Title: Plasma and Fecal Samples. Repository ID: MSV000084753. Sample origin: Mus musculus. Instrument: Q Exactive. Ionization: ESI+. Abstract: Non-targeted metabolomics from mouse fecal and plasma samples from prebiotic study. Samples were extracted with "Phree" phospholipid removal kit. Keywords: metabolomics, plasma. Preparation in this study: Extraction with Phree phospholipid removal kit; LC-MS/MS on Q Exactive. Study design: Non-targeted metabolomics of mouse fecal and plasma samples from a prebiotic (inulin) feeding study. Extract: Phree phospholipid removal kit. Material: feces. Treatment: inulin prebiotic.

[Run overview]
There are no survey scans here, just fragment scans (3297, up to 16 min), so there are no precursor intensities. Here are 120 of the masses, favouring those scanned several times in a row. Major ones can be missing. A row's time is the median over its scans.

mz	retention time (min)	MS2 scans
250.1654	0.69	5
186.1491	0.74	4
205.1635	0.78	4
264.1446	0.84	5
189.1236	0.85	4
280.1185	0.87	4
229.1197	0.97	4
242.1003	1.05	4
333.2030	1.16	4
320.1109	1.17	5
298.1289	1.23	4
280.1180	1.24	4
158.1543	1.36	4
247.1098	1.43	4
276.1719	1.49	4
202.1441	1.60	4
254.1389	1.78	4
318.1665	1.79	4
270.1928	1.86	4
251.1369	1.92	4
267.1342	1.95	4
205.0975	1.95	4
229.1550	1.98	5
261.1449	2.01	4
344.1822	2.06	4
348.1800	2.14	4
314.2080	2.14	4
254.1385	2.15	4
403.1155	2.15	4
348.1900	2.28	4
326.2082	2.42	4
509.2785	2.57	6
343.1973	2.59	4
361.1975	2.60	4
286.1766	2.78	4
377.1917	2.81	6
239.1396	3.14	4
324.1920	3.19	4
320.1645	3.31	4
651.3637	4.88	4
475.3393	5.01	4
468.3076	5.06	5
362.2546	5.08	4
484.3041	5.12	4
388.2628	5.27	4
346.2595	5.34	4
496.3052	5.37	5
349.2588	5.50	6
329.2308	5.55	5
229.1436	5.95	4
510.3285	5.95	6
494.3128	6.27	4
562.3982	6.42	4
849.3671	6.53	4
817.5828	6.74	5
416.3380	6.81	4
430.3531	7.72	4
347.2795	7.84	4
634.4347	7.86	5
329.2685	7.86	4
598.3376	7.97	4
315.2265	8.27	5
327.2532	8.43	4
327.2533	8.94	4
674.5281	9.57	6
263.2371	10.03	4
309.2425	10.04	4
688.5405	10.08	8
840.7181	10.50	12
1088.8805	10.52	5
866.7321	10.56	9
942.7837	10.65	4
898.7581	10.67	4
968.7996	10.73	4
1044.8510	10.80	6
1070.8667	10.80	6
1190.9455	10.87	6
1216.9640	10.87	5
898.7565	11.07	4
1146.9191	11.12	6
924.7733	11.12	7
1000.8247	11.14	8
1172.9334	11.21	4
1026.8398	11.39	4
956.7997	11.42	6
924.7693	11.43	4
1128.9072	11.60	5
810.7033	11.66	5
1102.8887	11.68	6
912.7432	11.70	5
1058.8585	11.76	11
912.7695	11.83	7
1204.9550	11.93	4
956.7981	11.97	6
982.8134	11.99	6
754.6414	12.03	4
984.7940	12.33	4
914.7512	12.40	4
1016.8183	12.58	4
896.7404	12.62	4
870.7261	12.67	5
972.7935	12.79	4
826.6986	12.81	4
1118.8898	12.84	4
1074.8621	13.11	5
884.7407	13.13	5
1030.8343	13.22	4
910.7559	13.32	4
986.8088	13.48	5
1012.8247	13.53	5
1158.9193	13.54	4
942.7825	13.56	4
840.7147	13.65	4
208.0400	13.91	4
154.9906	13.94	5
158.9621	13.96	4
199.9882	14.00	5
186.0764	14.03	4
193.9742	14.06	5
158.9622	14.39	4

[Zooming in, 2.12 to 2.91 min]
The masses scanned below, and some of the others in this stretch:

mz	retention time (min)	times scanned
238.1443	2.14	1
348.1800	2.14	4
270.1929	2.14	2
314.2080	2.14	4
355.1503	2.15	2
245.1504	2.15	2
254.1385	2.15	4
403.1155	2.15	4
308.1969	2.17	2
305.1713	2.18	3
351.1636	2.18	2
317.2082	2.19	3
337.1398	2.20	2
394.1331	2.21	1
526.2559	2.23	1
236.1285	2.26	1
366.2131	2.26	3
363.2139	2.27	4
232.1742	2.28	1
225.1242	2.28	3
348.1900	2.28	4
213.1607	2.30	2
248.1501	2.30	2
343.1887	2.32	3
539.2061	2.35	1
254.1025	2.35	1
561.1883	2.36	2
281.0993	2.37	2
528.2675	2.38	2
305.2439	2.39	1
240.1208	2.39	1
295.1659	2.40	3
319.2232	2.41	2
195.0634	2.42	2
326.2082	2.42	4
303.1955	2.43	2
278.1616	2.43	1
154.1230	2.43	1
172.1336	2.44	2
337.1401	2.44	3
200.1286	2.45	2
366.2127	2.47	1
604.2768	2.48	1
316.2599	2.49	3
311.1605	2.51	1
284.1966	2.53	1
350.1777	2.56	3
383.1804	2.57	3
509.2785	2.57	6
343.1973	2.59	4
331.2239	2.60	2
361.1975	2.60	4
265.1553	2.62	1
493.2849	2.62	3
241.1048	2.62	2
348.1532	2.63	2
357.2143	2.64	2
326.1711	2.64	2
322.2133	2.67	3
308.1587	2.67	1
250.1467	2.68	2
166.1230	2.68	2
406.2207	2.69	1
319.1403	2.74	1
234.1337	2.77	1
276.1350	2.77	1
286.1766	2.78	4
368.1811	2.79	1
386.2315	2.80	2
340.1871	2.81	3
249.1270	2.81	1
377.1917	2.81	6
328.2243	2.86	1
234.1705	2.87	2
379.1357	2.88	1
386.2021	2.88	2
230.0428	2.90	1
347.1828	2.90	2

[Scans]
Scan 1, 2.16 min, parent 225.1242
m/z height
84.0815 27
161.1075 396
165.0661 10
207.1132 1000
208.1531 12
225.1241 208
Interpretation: Ion C11H17N2O3+, likely [M+H]+ of C11H16N2O3; structure open. This scan alone may not settle the call. Estimated probability 0.78.
Peak assignments: 225.1241 C11H17N2O3+ precursor; 207.1132 C11H15N2O2+ (loss of H2O); 161.1075 C10H13N2+ (loss of CH2O2 + H2O)

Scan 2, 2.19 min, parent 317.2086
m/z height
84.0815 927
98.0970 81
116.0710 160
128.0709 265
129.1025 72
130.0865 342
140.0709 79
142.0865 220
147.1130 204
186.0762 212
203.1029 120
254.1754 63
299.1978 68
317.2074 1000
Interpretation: Ion C15H29N2O5+, likely [M+H]+ of C15H28N2O5; structure open. Estimated probability 0.83. Class: Carboxylic acids and derivatives.
Peak assignments: 317.2074 C15H29N2O5+ precursor; 299.1978 C15H27N2O4+ (loss of H2O); 254.1754 C14H24NO3+ (loss of CH5NO2); 203.1029 C8H15N2O4+; 186.0762 C8H12NO4+; 147.1130 C6H15N2O2+; 142.0865 C7H12NO2+; 140.0709 C7H10NO2+; 130.0865 C6H12NO2+; 129.1025 C6H13N2O+; 128.0709 C6H10NO2+; 116.0710 C5H10NO2+; 98.0970 C6H12N+; 84.0815 C5H10N+

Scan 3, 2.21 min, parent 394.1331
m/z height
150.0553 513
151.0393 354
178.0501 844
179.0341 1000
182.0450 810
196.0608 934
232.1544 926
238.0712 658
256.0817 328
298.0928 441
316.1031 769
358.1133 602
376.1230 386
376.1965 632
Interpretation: Ion C15H24NO11+, likely [M+H]+ of C15H23NO11; structure open. Estimated probability 0.98.
Candidates for C15H23NO11 [M+H]+, with the chance of each: CC(=O)NC1C(O)CC(O)(C(=O)O)OC1C(OC(C)=O)C(O)COC(C)=O: 24%; CC(=O)NC1C(O)CC(O)(C(=O)O)OC1C(O)C(COC(C)=O)OC(C)=O: 7%; CC(=O)NC(C(O)CC(=O)C(=O)O)C(O)C(OC(C)=O)C(O)COC(C)=O: 4%; not listed: 65%
Peak assignments: 376.1230 C15H22NO10+ (loss of H2O); 358.1133 C15H20NO9+ (loss of 2 H2O); 316.1031 C13H18NO8+ (loss of C2H6O3); 298.0928 C13H16NO7+; 256.0817 C11H14NO6+; 232.1544 C11H22NO4+; 196.0608 C9H10NO4+; 182.0450 C8H8NO4+; 179.0341 C9H7O4+; 178.0501 C9H8NO3+; 151.0393 C8H7O3+; 150.0553 C8H8NO2+

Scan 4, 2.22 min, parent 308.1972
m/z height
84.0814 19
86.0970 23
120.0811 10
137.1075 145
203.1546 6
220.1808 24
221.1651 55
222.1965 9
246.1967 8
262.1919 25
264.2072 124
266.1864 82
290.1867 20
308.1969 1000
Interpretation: Ion C16H26N3O3+, likely [M+H]+ of C16H25N3O3; structure open. Estimated probability 0.87. Class: Carboxylic acids and derivatives. This scan alone may not settle the call.
Candidates for C16H25N3O3 [M+H]+, with the chance of each: CC(=O)NC(CCCCNCCCc1cccnc1)C(=O)O (in silico): 13%; CC(=O)NC(CCCCN=c1cc(C)n(C)c(C)c1)C(=O)O (in silico): 3%; not listed: 84%
Peak assignments: 308.1969 C16H26N3O3+ precursor; 290.1867 C16H24N3O2+ (loss of H2O); 266.1864 C14H24N3O2+ (loss of C2H2O); 264.2072 C15H26N3O+ (loss of CO2); 262.1919 C15H24N3O+ (loss of CH2O2); 246.1967 C15H24N3+ (loss of CH2O3); 222.1965 C13H24N3+ (loss of C3H2O3); 221.1651 C13H21N2O+ (loss of C3H5NO2); 220.1808 C13H22N3+ (loss of C3H4O3); 203.1546 C13H19N2+; 137.1075 C8H13N2+; 120.0811 C8H10N+; 86.0970 C5H12N+; 84.0814 C5H10N+

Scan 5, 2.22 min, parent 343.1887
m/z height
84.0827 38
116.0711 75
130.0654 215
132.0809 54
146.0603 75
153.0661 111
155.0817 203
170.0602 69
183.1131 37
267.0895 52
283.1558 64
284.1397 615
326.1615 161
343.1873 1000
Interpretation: Ion formula probably C17H23N6O2+. Estimated probability 0.71.
Candidates for C17H22N6O2 [M+H]+, with the chance of each: NC(N)=NCCCC1NC(=O)C(Cc2c[nH]c3ccccc23)NC1=O: 18%; not listed: 82%
Peak assignments: 343.1873 C17H23N6O2+ precursor; 326.1615 C17H20N5O2+ (loss of NH3); 284.1397 C16H18N3O2+ (loss of CH5N3); 283.1558 C16H19N4O+ (loss of CH4N2O); 183.1131 C9H15N2O2+; 170.0602 C11H8NO+; 155.0817 C7H11N2O2+; 153.0661 C7H9N2O2+; 146.0603 C9H8NO+; 132.0809 C9H10N+; 130.0654 C9H8N+; 116.0711 C5H10NO2+

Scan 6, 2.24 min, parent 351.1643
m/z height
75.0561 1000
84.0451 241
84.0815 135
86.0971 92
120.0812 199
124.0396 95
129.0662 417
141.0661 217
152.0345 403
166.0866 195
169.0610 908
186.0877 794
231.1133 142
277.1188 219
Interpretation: Low-mass fragments fit 169.0610 C7H9N2O3+, 141.0661 C6H9N2O2+, 129.0662 C5H9N2O2+, 120.0812 C8H10N+, 86.0971 C5H12N+, 84.0815 C5H10N+, 84.0451 C4H6NO+, 75.0561 C2H7N2O+. Commonly read as 120.0812 (phenylalanine immonium), 84.0451 (glutamate or glutamine fragment), though other structures fit. Candidate ion formulas, none certain: C14H24N4NaO5+, score 0.08.

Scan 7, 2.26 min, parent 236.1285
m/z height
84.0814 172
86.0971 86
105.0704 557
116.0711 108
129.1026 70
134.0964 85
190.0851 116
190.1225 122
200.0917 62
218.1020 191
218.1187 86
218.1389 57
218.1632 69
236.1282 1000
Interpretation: Ion C13H18NO3+, likely [M+H]+ of C13H17NO3; structure open. Estimated probability 0.79.
Candidates for C13H17NO3 [M+H]+, with the chance of each: 5-oxo-5-(2-phenylethylamino)pentanoic acid, O=C(O)CCCC(=O)NCCc1ccccc1: 28%; 4-(3-phenylpropanoylamino)butanoic acid, O=C(O)CCCNC(=O)CCc1ccccc1: 5%; not listed: 67%
Peak assignments: 236.1282 C13H18NO3+ precursor; 218.1187 C13H16NO2+ (loss of H2O); 190.1225 C12H16NO+ (loss of CH2O2); 134.0964 C9H12N+; 116.0711 C5H10NO2+; 105.0704 C8H9+; 86.0971 C5H12N+; 84.0814 C5H10N+

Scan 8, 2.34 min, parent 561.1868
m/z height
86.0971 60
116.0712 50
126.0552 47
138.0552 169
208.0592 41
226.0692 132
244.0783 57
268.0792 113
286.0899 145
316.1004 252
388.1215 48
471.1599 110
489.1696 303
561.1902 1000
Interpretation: Ion C21H34N2NaO14+, likely [M+Na]+ of C21H34N2O14; structure open. Estimated probability 0.86. Class: Organooxygen compounds.
Candidates for C21H34N2O14 [M+Na]+, with the chance of each: (DAG)(NAM)-None, CC(=O)NC1C(OC2C(CO)OC(O)C(NC(C)=O)C2OC(C)C(=O)O)OC(COC(C)=O)C(O)C1O: 19%; CC(=O)NC1C(OC2C(CO)OC(O)C(NC(C)=O)C2OC(C)C(=O)O)OC(CO)C(OC(C)=O)C1O (in silico): 3%; not listed: 78%
Peak assignments: 561.1902 C21H34N2NaO14+ precursor; 489.1696 C18H30N2NaO12+ (loss of C3H4O2); 388.1215 C14H23NNaO10+; 316.1004 C11H19NNaO8+; 286.0899 C10H17NNaO7+; 268.0792 C10H15NNaO6+; 226.0692 C8H13NNaO5+; 208.0592 C8H11NNaO4+; 138.0552 C7H8NO2+; 126.0552 C6H8NO2+; 116.0712 C5H10NO2+; 86.0971 C5H12N+

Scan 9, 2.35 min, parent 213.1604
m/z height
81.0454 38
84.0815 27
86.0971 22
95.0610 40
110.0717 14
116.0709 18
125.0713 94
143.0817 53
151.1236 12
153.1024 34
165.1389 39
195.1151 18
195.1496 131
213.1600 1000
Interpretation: Ion formula C11H21N2O2+; adduct and structure open. Estimated probability 0.95.
Peak assignments: 213.1600 C11H21N2O2+ precursor; 195.1496 C11H19N2O+ (loss of H2O); 165.1389 C10H17N2+ (loss of CH4O2); 153.1024 C8H13N2O+ (loss of C3H8O); 151.1236 C9H15N2+ (loss of C2H6O2); 143.0817 C6H11N2O2+ (loss of C5H10); 125.0713 C6H9N2O+ (loss of C5H12O); 116.0709 C5H10NO2+ (loss of C6H11N); 95.0610 C5H7N2+; 86.0971 C5H12N+; 84.0815 C5H10N+; 81.0454 C4H5N2+

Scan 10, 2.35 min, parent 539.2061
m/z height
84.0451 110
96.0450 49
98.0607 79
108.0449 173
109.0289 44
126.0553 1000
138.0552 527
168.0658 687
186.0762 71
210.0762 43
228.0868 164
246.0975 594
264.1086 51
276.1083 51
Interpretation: Appears at about the same time as scan 8, and the two masses fit one molecule, C21H34N2O14, as [M+Na]+ there and [M+H]+ here. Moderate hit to (DAG)(NAM)-None, CC(=O)NC1C(OC2C(CO)OC(O)C(NC(C)=O)C2OC(C)C(=O)O)OC(COC(C)=O)C(O)C1O; C21H34N2O14 as [M+H]+. The formula is firmer than the structure. (Organic oxygen compounds / Organooxygen compounds).
Peak assignments: 246.0975 C10H16NO6+; 228.0868 C10H14NO5+; 168.0658 C8H10NO3+; 138.0552 C7H8NO2+; 126.0553 C6H8NO2+; 108.0449 C6H6NO+; 84.0451 C4H6NO+

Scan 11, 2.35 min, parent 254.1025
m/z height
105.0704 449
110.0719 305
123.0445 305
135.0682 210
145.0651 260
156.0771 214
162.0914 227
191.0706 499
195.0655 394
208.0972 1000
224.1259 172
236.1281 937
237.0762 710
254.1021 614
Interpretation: Ion C12H16NO5+, likely [M+H]+ of C12H15NO5; structure open. Estimated probability 0.99. Class: Carboxylic acids and derivatives.
Peak assignments: 254.1021 C12H16NO5+ precursor; 237.0762 C12H13O5+ (loss of NH3); 208.0972 C11H14NO3+ (loss of CH2O2); 195.0655 C10H11O4+ (loss of C2H5NO); 191.0706 C11H11O3+ (loss of CH5NO2); 162.0914 C10H12NO+ (loss of C2H4O4); 145.0651 C10H9O+; 135.0682 C8H9NO+•; 123.0445 C7H7O2+; 105.0704 C8H9+

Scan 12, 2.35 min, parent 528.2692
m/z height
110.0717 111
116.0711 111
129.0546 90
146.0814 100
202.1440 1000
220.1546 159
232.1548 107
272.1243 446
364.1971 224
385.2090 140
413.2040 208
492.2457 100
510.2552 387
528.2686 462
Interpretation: Low-mass fragments fit 146.0814 C6H12NO3+, 116.0711 C5H10NO2+.

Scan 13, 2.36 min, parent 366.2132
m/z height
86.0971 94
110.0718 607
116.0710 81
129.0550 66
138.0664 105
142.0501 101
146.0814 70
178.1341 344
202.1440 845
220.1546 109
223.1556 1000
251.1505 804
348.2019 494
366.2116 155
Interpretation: Ion C17H28N5O4+, likely [M+H]+ of C17H27N5O4; structure open. This scan alone may not settle the call. Estimated probability 0.76.
Candidates for C17H27N5O4 [M+H]+, with the chance of each: CC(C)CC(N)C(=O)NC(Cc1cnc[nH]1)C(=O)N1CCCC1C(=O)O: 28%; CCC(C)C(N)C(=O)NC(Cc1cnc[nH]1)C(=O)N1CCCC1C(=O)O: 12%; not listed: 60%
Peak assignments: 366.2116 C17H28N5O4+ precursor; 348.2019 C17H26N5O3+ (loss of H2O); 251.1505 C12H19N4O2+; 223.1556 C11H19N4O+; 220.1546 C10H22NO4+; 202.1440 C10H20NO3+; 178.1341 C10H16N3+; 146.0814 C6H12NO3+; 142.0501 C6H8NO3+; 138.0664 C6H8N3O+; 129.0550 C6H9O3+; 116.0710 C5H10NO2+; 110.0718 C5H8N3+; 86.0971 C5H12N+

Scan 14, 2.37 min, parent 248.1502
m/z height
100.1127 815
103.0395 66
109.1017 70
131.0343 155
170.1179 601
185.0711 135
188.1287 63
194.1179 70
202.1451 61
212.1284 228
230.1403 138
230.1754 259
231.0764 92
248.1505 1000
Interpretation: Ion C11H22NO5+, likely [M+H]+ of C11H21NO5; structure open. Estimated probability 0.78.
Candidates for C11H21NO5 [M+H]+, with the chance of each: O=C(O)CCC(NCCCCCCO)C(=O)O (in silico): 12%; CCCCCC(O)NC(CCC(=O)O)C(=O)O (in silico): 4%; not listed: 84%
Peak assignments: 248.1505 C11H22NO5+ precursor; 230.1403 C11H20NO4+ (loss of H2O); 212.1284 C11H18NO3+ (loss of 2 H2O); 202.1451 C10H20NO3+ (loss of CH2O2); 194.1179 C11H16NO2+ (loss of 3 H2O); 188.1287 C9H18NO3+ (loss of C2H4O2); 170.1179 C9H16NO2+ (loss of C2H6O3); 131.0343 C5H7O4+; 109.1017 C8H13+; 103.0395 C4H7O3+; 100.1127 C6H14N+

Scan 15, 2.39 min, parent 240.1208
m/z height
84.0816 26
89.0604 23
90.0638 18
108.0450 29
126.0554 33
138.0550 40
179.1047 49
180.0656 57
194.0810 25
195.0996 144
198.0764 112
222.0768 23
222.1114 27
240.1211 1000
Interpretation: Ion formula C10H19NNaO4+; adduct and structure open. This ion alone may not settle the call. Estimated probability 0.98.
Peak assignments: 240.1211 C10H19NNaO4+ precursor; 222.1114 C10H17NNaO3+ (loss of H2O); 195.0996 C9H16NaO3+ (loss of CH3NO); 179.1047 C9H16NaO2+ (loss of CH3NO2); 138.0550 C7H8NO2+; 126.0554 C6H8NO2+; 108.0450 C6H6NO+; 89.0604 C4H9O2+; 84.0816 C5H10N+

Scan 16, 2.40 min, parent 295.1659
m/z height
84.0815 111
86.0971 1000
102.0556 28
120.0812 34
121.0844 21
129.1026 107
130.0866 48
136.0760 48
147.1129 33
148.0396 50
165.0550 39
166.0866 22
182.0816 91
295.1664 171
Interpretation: [M+H]+ of C15H22N2O4; a weak lead is H-Leu-Tyr-OH, CC(C)CC(N)C(=O)NC(Cc1ccc(O)cc1)C(=O)O or something close to it. Estimated probability 0.54. Class: Carboxylic acids and derivatives.
Peak assignments: 295.1664 C15H23N2O4+ precursor; 182.0816 C9H12NO3+; 148.0396 C8H6NO2+; 136.0760 C8H10NO+; 130.0866 C6H12NO2+; 129.1026 C6H13N2O+; 86.0971 C5H12N+; 84.0815 C5H10N+

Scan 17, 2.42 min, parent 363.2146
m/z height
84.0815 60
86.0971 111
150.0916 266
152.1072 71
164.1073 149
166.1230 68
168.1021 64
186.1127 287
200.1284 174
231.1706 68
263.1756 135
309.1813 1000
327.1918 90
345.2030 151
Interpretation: Ion C16H31N2O7+, likely [M+H]+ of C16H30N2O7; structure open. Estimated probability 0.76.
Peak assignments: 345.2030 C16H29N2O6+ (loss of H2O); 327.1918 C16H27N2O5+ (loss of 2 H2O); 309.1813 C16H25N2O4+ (loss of 3 H2O); 263.1756 C15H23N2O2+; 231.1706 C11H23N2O3+; 200.1284 C10H18NO3+; 186.1127 C9H16NO3+; 168.1021 C9H14NO2+; 166.1230 C10H16NO+; 164.1073 C10H14NO+; 152.1072 C9H14NO+; 150.0916 C9H12NO+; 86.0971 C5H12N+; 84.0815 C5H10N+

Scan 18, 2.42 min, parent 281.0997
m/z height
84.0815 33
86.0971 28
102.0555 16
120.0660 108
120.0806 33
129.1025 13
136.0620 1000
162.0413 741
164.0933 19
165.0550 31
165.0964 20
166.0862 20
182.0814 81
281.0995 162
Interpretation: [M+H]+ of C10H12N6O4; best candidate, uncertain: 3-hydroxy-2-(7H-purin-6-ylcarbamoylamino)butanoic acid, CC(O)C(NC(=O)Nc1ncnc2nc[nH]c12)C(=O)O. Estimated probability 0.66.
Candidates for C10H12N6O4 [M+H]+, with the chance of each: 3-hydroxy-2-(7H-purin-6-ylcarbamoylamino)butanoic acid, CC(O)C(NC(=O)Nc1ncnc2nc[nH]c12)C(=O)O: 66%; not listed: 34%
Peak assignments: 281.0995 C10H13N6O4+ precursor; 162.0413 C6H4N5O+; 136.0620 C5H6N5+; 120.0660 C4H10NO3+

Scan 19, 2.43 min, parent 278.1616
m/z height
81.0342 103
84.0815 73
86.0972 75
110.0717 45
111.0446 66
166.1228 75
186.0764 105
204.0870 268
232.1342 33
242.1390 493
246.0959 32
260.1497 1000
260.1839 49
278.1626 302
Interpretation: Ion formula probably C12H24NO6+. Estimated probability 0.83.
Peak assignments: 278.1626 C12H24NO6+ precursor; 260.1497 C12H22NO5+ (loss of H2O); 242.1390 C12H20NO4+ (loss of 2 H2O); 204.0870 C8H14NO5+ (loss of C4H10O); 166.1228 C10H16NO+; 111.0446 C6H7O2+; 86.0972 C5H12N+; 84.0815 C5H10N+; 81.0342 C5H5O+

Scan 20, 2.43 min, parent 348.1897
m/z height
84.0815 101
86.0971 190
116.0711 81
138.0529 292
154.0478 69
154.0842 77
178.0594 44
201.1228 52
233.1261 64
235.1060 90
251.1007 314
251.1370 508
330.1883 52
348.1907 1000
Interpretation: Ion C16H27N3NaO4+, likely [M+Na]+ of C16H27N3O4; structure open. This scan alone may not settle the call. Estimated probability 0.84.
Candidates for C16H27N3O4 [M+Na]+, with the chance of each: Ile-Pro-Pro, CCC(C)C(N)C(=O)N1CCCC1C(=O)N1CCCC1C(=O)O: 31%; Leu-Pro-Pro, CC(C)CC(N)C(=O)N1CCCC1C(=O)N1CCCC1C(=O)O: 28%; not listed: 41%
Peak assignments: 348.1907 C16H27N3NaO4+ precursor; 251.1370 C11H20N2NaO3+ (loss of C5H7NO); 251.1007 C10H16N2NaO4+ (loss of C6H11N); 235.1060 C10H16N2NaO3+; 233.1261 C11H18N2NaO2+; 201.1228 C9H17N2O3+; 178.0594 C6H9N3NaO2+; 154.0842 C6H13NNaO2+; 154.0478 C5H9NNaO3+; 138.0529 C5H9NNaO2+; 116.0711 C5H10NO2+; 86.0971 C5H12N+; 84.0815 C5H10N+

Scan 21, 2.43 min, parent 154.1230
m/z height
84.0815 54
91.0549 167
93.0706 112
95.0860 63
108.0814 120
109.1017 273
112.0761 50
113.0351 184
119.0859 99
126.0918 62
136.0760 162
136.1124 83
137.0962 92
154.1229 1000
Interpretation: Ion formula C9H16NO+; adduct and structure open. Estimated probability 1.00.
Candidates for C9H17NO2 [M+H-H2O]+, with the chance of each: gabapentin, NCC1(CC(=O)O)CCCCC1: 18%; 2-aminonon-5-enoic acid, CCCC=CCCC(N)C(=O)O: 3%; not listed: 79%
Peak assignments: 154.1229 C9H16NO+ precursor; 137.0962 C9H13O+ (loss of NH3); 136.1124 C9H14N+ (loss of H2O); 126.0918 C7H12NO+ (loss of C2H4); 119.0859 C9H11+ (loss of H2O + NH3); 112.0761 C6H10NO+ (loss of C3H6); 109.1017 C8H13+ (loss of CH3NO); 108.0814 C7H10N+ (loss of C2H6O); 95.0860 C7H11+ (loss of C2H5NO); 93.0706 C7H9+ (loss of C2H7NO); 91.0549 C7H7+; 84.0815 C5H10N+ (loss of C4H6O)

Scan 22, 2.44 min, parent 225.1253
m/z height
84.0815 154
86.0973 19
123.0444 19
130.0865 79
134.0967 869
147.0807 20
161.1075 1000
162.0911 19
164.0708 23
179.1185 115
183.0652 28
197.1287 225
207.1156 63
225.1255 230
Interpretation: [M+H]+ of C11H16N2O3; best candidate, uncertain: 2-amino-6-(2-formylpyrrol-1-yl)hexanoic acid, NC(CCCCn1cccc1C=O)C(=O)O. Estimated probability 0.53. Class: Carboxylic acids and derivatives.
Candidates for C11H16N2O3 [M+H]+, with the chance of each: 2-amino-6-(2-formylpyrrol-1-yl)hexanoic acid, NC(CCCCn1cccc1C=O)C(=O)O: 53%; not listed: 47%
Peak assignments: 225.1255 C11H17N2O3+ precursor; 197.1287 C10H17N2O2+ (loss of CO); 179.1185 C10H15N2O+ (loss of CH2O2); 161.1075 C10H13N2+ (loss of CH2O2 + H2O); 134.0967 C9H12N+ (loss of C2H5NO3); 130.0865 C6H12NO2+ (loss of C5H5NO); 84.0815 C5H10N+

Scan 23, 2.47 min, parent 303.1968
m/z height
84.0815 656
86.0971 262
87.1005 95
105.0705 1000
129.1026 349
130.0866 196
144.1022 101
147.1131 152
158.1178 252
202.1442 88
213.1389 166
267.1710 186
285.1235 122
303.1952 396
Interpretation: Low-mass fragments fit 129.1026 C6H13N2O+, 105.0705 C8H9+, 86.0971 C5H12N+, 84.0815 C5H10N+. Commonly read as 86.0971 (leucine or isoleucine immonium), 84.0815 (lysine or pipecolate immonium), though other structures fit.

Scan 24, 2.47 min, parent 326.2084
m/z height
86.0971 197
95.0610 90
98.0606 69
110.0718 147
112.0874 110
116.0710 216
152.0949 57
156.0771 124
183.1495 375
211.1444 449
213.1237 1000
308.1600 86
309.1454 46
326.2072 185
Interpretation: [M+H]+ of C16H27N3O4; a weak lead is Ile-Pro-Pro, CCC(C)C(N)C(=O)N1CCCC1C(=O)N1CCCC1C(=O)O or something close to it. Estimated probability 0.51. Class: Polypeptides.
Candidates for C16H27N3O4 [M+H]+, with the chance of each: Ile-Pro-Pro, CCC(C)C(N)C(=O)N1CCCC1C(=O)N1CCCC1C(=O)O: 24%; Leu-Pro-Pro, CC(C)CC(N)C(=O)N1CCCC1C(=O)N1CCCC1C(=O)O: 22%; not listed: 54%
Peak assignments: 326.2072 C16H28N3O4+ precursor; 213.1237 C10H17N2O3+; 211.1444 C11H19N2O2+; 183.1495 C10H19N2O+; 156.0771 C6H10N3O2+; 116.0710 C5H10NO2+; 112.0874 C5H10N3+; 110.0718 C5H8N3+; 98.0606 C5H8NO+; 95.0610 C5H7N2+; 86.0971 C5H12N+

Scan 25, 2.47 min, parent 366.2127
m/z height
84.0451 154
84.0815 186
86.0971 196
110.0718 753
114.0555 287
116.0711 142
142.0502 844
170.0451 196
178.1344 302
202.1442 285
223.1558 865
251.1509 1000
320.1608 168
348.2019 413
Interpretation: Mass differences fit H2O to 348.2019. Low-mass fragments fit 142.0502 C6H8NO3+, 116.0711 C5H10NO2+, 114.0555 C5H8NO2+, 86.0971 C5H12N+, 84.0815 C5H10N+, 84.0451 C4H6NO+. Commonly read as 86.0971 (leucine or isoleucine immonium), 84.0815 (lysine or pipecolate immonium), 84.0451 (glutamate or glutamine fragment), though other structures fit.

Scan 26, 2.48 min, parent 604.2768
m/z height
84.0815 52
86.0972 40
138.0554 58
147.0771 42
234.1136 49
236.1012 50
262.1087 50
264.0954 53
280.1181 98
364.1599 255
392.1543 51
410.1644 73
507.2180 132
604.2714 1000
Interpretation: Low-mass fragments fit 138.0554 C7H8NO2+, 86.0972 C5H12N+, 84.0815 C5H10N+. Commonly read as 86.0972 (leucine or isoleucine immonium), 84.0815 (lysine or pipecolate immonium), though other structures fit.

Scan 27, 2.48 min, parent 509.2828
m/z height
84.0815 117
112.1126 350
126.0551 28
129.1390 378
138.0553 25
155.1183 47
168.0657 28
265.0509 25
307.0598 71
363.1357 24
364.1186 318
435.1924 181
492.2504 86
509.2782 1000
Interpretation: Low-mass fragments fit 138.0553 C7H8NO2+, 129.1390 C7H17N2+, 112.1126 C7H14N+, 84.0815 C5H10N+. Commonly read as 84.0815 (lysine or pipecolate immonium), though other structures fit.

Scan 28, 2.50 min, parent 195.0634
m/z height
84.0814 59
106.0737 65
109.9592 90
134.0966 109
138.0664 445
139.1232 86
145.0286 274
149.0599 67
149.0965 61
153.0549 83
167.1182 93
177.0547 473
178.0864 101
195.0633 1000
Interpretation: Low-mass fragments fit 138.0664 C6H8N3O+.

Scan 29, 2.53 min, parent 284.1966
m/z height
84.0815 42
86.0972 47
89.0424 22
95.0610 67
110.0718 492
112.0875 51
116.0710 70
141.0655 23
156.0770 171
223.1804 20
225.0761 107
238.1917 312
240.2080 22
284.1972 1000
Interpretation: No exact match. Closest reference: a known compound, CCCCCCCCC(=O)NC(Cc1c[nH]cn1)C(=O)O ([M+H]+ 296.1969), shifted by -12.0000 (-C). That gives C14H25N3O3 ([M+H]+). The scaffold is a hypothesis.
Peak assignments: 284.1972 C14H26N3O3+ precursor; 240.2080 C13H26N3O+ (loss of CO2); 238.1917 C13H24N3O+ (loss of CH2O2); 223.1804 C13H23N2O+ (loss of CH3NO2); 156.0770 C6H10N3O2+; 116.0710 C5H10NO2+; 112.0875 C5H10N3+; 110.0718 C5H8N3+; 95.0610 C5H7N2+; 86.0972 C5H12N+; 84.0815 C5H10N+

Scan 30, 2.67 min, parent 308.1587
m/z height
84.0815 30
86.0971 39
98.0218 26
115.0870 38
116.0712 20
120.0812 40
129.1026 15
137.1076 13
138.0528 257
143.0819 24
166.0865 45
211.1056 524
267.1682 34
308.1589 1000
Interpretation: Ion C13H23N3NaO4+, likely [M+Na]+ of C13H23N3O4; structure open. Estimated probability 0.91.
Peak assignments: 308.1589 C13H23N3NaO4+ precursor; 211.1056 C8H16N2NaO3+ (loss of C5H7NO); 166.0865 C9H12NO2+; 143.0819 C6H11N2O2+; 138.0528 C5H9NNaO2+; 120.0812 C8H10N+; 115.0870 C5H11N2O+; 98.0218 C2H5NNaO2+; 86.0971 C5H12N+; 84.0815 C5H10N+

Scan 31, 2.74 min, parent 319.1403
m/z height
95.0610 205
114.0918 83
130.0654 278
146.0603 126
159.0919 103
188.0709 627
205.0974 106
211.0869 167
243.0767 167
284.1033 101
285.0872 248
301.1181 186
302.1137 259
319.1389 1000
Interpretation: Ion C15H19N4O4+, likely [M+H]+ of C15H18N4O4; structure open. Estimated probability 0.91.
Candidates for C15H18N4O4 [M+H]+, with the chance of each: Asn-Trp, NC(=O)CC(N)C(=O)NC(Cc1c[nH]c2ccccc12)C(=O)O: 49%; not listed: 51%
Peak assignments: 319.1389 C15H19N4O4+ precursor; 302.1137 C15H16N3O4+ (loss of NH3); 284.1033 C15H14N3O3+ (loss of H2O + NH3); 243.0767 C13H11N2O3+ (loss of C2H8N2O); 211.0869 C13H11N2O+; 205.0974 C11H13N2O2+; 188.0709 C11H10NO2+; 159.0919 C10H11N2+; 146.0603 C9H8NO+; 130.0654 C9H8N+; 114.0918 C6H12NO+; 95.0610 C5H7N2+

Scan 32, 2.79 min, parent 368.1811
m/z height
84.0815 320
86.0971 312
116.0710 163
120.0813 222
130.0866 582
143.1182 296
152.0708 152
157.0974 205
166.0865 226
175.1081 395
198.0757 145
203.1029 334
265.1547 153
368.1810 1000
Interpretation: Ion C17H26N3O6+, likely [M+H]+ of C17H25N3O6; structure open. Estimated probability 0.91.
Peak assignments: 368.1810 C17H26N3O6+ precursor; 265.1547 C14H21N2O3+; 203.1029 C8H15N2O4+; 198.0757 C9H12NO4+; 175.1081 C7H15N2O3+; 166.0865 C9H12NO2+; 157.0974 C7H13N2O2+; 152.0708 C8H10NO2+; 143.1182 C7H15N2O+; 130.0866 C6H12NO2+; 120.0813 C8H10N+; 116.0710 C5H10NO2+; 86.0971 C5H12N+; 84.0815 C5H10N+

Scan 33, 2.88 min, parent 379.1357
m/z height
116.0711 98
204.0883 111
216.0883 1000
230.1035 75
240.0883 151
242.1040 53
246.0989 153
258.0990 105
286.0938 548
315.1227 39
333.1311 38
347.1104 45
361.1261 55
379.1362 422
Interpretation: Ion C15H19N6O6+, likely [M+H]+ of C15H18N6O6; structure open. Estimated probability 0.91.
Candidates for C15H18N6O6 [M+H]+, with the chance of each: COC(=O)NC(C(=O)O)C(O)Cc1c(C)nc2n(C)c3nc[nH]c3c(=O)n12 (in silico): 22%; not listed: 78%
Peak assignments: 379.1362 C15H19N6O6+ precursor; 361.1261 C15H17N6O5+ (loss of H2O); 347.1104 C14H15N6O5+ (loss of CH4O); 286.0938 C13H12N5O3+ (loss of C2H7NO3); 204.0883 C9H10N5O+; 116.0711 C5H10NO2+

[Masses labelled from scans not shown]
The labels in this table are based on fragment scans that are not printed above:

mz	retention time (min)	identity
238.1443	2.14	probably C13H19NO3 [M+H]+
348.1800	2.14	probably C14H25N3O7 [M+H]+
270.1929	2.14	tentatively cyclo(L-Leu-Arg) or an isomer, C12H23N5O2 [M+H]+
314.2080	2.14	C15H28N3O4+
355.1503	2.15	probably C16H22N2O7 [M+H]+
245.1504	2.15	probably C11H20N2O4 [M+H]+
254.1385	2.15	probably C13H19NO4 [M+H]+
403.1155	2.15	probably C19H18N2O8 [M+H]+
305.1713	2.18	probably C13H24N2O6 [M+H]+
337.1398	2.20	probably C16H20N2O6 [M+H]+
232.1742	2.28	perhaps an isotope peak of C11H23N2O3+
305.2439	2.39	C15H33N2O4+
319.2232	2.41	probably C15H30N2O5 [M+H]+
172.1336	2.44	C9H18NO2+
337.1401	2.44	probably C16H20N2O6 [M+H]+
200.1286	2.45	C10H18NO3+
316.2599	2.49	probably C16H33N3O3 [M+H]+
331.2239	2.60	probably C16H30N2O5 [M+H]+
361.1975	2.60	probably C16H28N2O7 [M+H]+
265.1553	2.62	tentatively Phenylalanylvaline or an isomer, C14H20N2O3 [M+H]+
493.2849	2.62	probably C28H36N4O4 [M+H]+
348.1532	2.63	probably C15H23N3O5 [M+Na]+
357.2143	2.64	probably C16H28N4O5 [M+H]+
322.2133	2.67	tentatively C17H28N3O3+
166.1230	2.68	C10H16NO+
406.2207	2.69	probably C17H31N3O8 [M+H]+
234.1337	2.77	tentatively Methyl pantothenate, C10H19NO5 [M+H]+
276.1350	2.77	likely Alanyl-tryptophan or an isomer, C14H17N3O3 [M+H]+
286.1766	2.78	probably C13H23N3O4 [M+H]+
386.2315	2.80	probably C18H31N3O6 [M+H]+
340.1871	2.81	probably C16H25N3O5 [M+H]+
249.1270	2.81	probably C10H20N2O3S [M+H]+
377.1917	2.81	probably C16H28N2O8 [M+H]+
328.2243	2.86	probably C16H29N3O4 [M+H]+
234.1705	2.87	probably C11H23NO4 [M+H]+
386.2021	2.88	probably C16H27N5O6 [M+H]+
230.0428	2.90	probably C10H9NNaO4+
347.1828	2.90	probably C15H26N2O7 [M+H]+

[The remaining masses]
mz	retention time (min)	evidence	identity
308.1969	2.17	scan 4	probably C16H25N3O3 [M+H]+
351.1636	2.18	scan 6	unassigned
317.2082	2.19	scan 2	probably C15H28N2O5 [M+H]+
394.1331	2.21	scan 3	probably C15H23NO11 [M+H]+
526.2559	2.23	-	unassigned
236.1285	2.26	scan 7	probably C13H17NO3 [M+H]+
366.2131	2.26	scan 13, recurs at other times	probably C17H27N5O4 [M+H]+ (perhaps background, or a peak's tail)
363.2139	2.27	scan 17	probably C16H30N2O7 [M+H]+
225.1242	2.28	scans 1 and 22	tentatively 2-amino-6-(2-formylpyrrol-1-yl)hexanoic acid, C11H16N2O3 [M+H]+
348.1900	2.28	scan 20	probably C16H27N3O4 [M+Na]+
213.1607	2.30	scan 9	C11H21N2O2+
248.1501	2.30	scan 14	probably C11H21NO5 [M+H]+
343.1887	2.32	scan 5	tentatively C17H23N6O2+
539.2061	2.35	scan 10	tentatively (DAG)(NAM)-None or an isomer, C21H34N2O14 [M+H]+
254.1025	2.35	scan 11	probably C12H15NO5 [M+H]+
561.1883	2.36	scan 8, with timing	probably [M+Na]+ of the molecule that gives 539.2061 (tentatively (DAG)(NAM)-None or an isomer)
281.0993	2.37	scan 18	tentatively 3-hydroxy-2-(7H-purin-6-ylcarbamoylamino)butanoic acid, C10H12N6O4 [M+H]+
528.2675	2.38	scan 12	unassigned
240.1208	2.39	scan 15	probably C10H19NNaO4+
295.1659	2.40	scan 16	tentatively H-Leu-Tyr-OH or an isomer, C15H22N2O4 [M+H]+
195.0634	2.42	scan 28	unassigned
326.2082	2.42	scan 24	tentatively Ile-Pro-Pro or an isomer, C16H27N3O4 [M+H]+
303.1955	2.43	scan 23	unassigned
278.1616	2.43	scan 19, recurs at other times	tentatively C12H24NO6+ (perhaps background, or a peak's tail)
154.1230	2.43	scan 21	C9H16NO+
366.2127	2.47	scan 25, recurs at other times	unassigned (perhaps background, or a peak's tail)
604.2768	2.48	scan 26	unassigned
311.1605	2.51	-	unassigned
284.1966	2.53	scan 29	probably C14H25N3O3 [M+H]+
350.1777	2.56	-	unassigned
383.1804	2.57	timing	probably [M+Na]+ of the molecule that gives 361.1975 (C16H28N2O7)
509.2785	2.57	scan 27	unassigned
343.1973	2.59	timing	probably [M+NH4]+ of the molecule that gives 348.1532 (C15H23N3O5)
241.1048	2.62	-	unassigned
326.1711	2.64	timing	probably [M+H]+ of the molecule that gives 348.1532 (C15H23N3O5)
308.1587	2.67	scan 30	probably C13H23N3O4 [M+Na]+
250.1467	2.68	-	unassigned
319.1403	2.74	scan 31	probably C15H18N4O4 [M+H]+
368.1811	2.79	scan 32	probably C17H25N3O6 [M+H]+
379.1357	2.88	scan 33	probably C15H18N6O6 [M+H]+

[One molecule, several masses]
- At 2.35 min, 2 masses probably come from one molecule, tentatively (DAG)(NAM)-None or an isomer (C21H34N2O14): 539.2061 [M+H]+ and 561.1883 [M+Na]+.
- At 2.60 min, 2 masses probably come from one molecule, C16H28N2O7: 361.1975 [M+H]+ and 383.1804 [M+Na]+.
- At 2.63 min, 3 masses probably come from one molecule, C15H23N3O5: 348.1532 [M+Na]+, 326.1711 [M+H]+ and 343.1973 [M+NH4]+.